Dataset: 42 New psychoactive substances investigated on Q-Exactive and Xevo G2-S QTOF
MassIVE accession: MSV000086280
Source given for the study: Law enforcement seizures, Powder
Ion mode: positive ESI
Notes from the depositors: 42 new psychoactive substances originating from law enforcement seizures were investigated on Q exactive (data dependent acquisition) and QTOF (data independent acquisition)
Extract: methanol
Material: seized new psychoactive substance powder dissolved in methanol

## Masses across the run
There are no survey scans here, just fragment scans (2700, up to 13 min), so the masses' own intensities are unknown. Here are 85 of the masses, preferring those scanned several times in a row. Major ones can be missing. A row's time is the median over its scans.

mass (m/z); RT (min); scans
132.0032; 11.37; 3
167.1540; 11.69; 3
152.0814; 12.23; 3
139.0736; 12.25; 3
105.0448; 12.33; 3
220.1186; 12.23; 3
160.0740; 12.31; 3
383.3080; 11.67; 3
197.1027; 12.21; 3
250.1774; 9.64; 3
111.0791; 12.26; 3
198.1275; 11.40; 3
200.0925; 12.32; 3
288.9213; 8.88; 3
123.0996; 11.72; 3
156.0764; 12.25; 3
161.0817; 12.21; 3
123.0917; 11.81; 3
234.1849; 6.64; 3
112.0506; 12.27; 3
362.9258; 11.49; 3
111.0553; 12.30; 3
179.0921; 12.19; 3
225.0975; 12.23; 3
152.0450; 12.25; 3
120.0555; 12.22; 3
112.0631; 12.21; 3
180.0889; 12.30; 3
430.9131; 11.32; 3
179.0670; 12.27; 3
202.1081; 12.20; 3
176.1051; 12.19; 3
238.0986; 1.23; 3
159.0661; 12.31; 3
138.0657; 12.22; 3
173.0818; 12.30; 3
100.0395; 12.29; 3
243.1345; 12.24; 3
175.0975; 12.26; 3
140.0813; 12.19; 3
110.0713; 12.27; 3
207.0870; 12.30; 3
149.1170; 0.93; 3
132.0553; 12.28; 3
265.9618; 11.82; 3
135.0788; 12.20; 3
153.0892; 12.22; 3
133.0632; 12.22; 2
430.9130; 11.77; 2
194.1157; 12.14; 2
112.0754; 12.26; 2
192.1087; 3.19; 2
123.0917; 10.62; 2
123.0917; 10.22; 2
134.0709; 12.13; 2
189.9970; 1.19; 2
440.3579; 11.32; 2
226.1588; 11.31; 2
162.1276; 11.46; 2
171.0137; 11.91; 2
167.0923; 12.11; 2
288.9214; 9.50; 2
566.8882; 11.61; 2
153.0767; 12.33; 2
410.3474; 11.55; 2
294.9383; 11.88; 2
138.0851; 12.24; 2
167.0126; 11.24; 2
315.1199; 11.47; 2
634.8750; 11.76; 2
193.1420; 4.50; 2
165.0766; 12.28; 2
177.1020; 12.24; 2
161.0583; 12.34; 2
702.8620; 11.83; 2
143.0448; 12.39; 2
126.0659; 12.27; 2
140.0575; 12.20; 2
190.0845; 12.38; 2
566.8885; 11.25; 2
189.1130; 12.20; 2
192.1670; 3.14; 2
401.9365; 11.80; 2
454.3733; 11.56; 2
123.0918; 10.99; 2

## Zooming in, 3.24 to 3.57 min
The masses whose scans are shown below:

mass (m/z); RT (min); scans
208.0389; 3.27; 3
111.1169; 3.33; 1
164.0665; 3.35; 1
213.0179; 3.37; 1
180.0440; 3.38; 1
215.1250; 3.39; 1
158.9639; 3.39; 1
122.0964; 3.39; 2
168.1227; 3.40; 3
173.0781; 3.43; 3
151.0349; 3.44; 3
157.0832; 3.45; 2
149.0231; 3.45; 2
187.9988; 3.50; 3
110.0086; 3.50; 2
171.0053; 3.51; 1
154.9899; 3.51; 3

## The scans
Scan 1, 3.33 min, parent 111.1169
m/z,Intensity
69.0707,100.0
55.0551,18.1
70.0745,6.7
Ion formula C8H15+; adduct and structure open.
Annotated peaks: 55.0551 = C4H7+ loss of C4H8 | 69.0707 = C5H9+ loss of C3H6

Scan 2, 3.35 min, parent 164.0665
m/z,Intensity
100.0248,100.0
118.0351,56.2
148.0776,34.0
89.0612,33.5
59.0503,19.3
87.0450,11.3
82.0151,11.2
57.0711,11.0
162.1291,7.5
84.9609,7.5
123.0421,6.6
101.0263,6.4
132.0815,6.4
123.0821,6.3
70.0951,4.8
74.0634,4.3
Reads as magnesium adduct ion (MgC6H10N3O+). A better scan would help confirm this.

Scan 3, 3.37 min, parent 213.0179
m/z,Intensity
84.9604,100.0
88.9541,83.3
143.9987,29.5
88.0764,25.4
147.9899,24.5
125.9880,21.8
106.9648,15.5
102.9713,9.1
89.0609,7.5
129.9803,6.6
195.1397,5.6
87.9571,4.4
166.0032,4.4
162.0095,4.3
Small ions: 89.0609 C4H9O2+.

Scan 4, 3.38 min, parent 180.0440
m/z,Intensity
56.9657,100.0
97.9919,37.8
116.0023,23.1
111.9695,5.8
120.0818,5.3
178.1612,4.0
Reads as calcium adduct ion (CaC6H10N3O+).

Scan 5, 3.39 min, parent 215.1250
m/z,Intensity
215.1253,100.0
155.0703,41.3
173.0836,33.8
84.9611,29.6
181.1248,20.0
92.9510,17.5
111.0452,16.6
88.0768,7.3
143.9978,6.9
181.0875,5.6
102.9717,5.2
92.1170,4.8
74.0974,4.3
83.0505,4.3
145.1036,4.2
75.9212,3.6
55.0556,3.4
No annotation.

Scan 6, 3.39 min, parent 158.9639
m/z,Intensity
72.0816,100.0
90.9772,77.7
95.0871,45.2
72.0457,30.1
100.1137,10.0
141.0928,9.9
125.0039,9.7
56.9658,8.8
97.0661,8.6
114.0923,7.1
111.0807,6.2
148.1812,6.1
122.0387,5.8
Unassigned.

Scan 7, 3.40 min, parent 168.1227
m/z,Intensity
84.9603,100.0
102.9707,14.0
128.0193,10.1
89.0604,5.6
Ion formula C6H18NO4+; adduct and structure open. Much of the strong signal is not assigned to this ion.

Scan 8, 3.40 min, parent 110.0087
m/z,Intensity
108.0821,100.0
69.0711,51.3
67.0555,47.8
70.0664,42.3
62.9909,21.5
Unknown.

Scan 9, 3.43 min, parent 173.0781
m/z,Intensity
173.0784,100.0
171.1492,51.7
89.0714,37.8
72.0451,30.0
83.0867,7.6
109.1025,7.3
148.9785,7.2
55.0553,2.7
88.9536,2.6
Not annotated.

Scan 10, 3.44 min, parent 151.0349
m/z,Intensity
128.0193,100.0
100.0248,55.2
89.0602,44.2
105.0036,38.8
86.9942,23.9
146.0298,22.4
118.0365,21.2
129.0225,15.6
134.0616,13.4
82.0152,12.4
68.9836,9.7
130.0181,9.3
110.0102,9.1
Reads as magnesium adduct ion (MgC5H7N2O2+).

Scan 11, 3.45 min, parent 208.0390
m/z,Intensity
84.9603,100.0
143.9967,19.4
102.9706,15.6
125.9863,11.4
Reads as calcium adduct ion (CaC7H10N3O2+).

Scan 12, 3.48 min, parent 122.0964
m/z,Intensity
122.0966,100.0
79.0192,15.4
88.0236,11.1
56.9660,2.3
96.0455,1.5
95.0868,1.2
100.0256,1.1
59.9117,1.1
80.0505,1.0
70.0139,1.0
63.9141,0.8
Ion formula C8H12N+; adduct and structure open. A better scan would help confirm this.

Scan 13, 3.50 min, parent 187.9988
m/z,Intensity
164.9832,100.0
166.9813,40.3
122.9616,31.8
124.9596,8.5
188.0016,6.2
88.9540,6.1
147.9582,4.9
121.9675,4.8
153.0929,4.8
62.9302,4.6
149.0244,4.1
Reads as inorganic or metal-containing ion.

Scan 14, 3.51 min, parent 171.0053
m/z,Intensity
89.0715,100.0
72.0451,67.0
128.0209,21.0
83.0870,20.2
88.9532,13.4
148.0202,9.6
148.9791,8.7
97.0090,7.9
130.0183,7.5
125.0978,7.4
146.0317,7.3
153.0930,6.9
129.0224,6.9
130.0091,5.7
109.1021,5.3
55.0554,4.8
Unassigned.

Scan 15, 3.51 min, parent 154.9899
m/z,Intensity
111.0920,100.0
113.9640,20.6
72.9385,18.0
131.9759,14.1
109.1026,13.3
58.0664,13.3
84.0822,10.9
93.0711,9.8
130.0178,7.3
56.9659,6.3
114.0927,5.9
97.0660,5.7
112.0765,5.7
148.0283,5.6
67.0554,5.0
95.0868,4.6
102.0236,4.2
No annotation.

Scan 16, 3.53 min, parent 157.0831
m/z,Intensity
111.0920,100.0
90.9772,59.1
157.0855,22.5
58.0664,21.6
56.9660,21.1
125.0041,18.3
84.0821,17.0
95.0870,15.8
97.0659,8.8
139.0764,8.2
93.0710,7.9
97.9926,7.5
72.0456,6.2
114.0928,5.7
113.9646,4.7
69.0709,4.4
Small ions: 111.0920 C6H11N2+.

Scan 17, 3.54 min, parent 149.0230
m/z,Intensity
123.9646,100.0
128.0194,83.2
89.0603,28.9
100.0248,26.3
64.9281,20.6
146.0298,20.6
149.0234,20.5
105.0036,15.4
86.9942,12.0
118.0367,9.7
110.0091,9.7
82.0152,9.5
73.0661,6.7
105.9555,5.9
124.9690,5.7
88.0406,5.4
Not annotated.

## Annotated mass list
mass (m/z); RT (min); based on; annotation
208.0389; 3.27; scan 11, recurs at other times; probably a calcium adduct ion (perhaps background, or a peak's tail)
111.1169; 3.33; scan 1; C8H15+
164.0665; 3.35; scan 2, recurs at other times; probably a magnesium adduct ion (perhaps background, or a peak's tail)
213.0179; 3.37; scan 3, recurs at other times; unknown (perhaps background, or a peak's tail)
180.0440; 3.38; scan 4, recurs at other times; probably a calcium adduct ion (perhaps background, or a peak's tail)
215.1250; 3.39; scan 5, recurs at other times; unknown (perhaps background, or a peak's tail)
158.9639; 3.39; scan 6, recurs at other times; unknown (perhaps background, or a peak's tail)
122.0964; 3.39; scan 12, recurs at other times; probably C8H12N+ (perhaps background, or a peak's tail)
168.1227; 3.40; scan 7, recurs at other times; probably C6H18NO4+ (the spectrum may be mixed) (perhaps background, or a peak's tail)
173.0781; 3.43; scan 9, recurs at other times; unknown (perhaps background, or a peak's tail)
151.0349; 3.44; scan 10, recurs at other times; probably a magnesium adduct ion (perhaps background, or a peak's tail)
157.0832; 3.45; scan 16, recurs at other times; unknown (perhaps background, or a peak's tail)
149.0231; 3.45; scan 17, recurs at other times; unknown (perhaps background, or a peak's tail)
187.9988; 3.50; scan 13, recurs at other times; probably an inorganic or metal-containing ion (perhaps background, or a peak's tail)
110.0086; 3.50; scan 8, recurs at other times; unknown (perhaps background, or a peak's tail)
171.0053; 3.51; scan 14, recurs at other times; unknown (perhaps background, or a peak's tail)
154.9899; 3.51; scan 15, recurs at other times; unknown (perhaps background, or a peak's tail)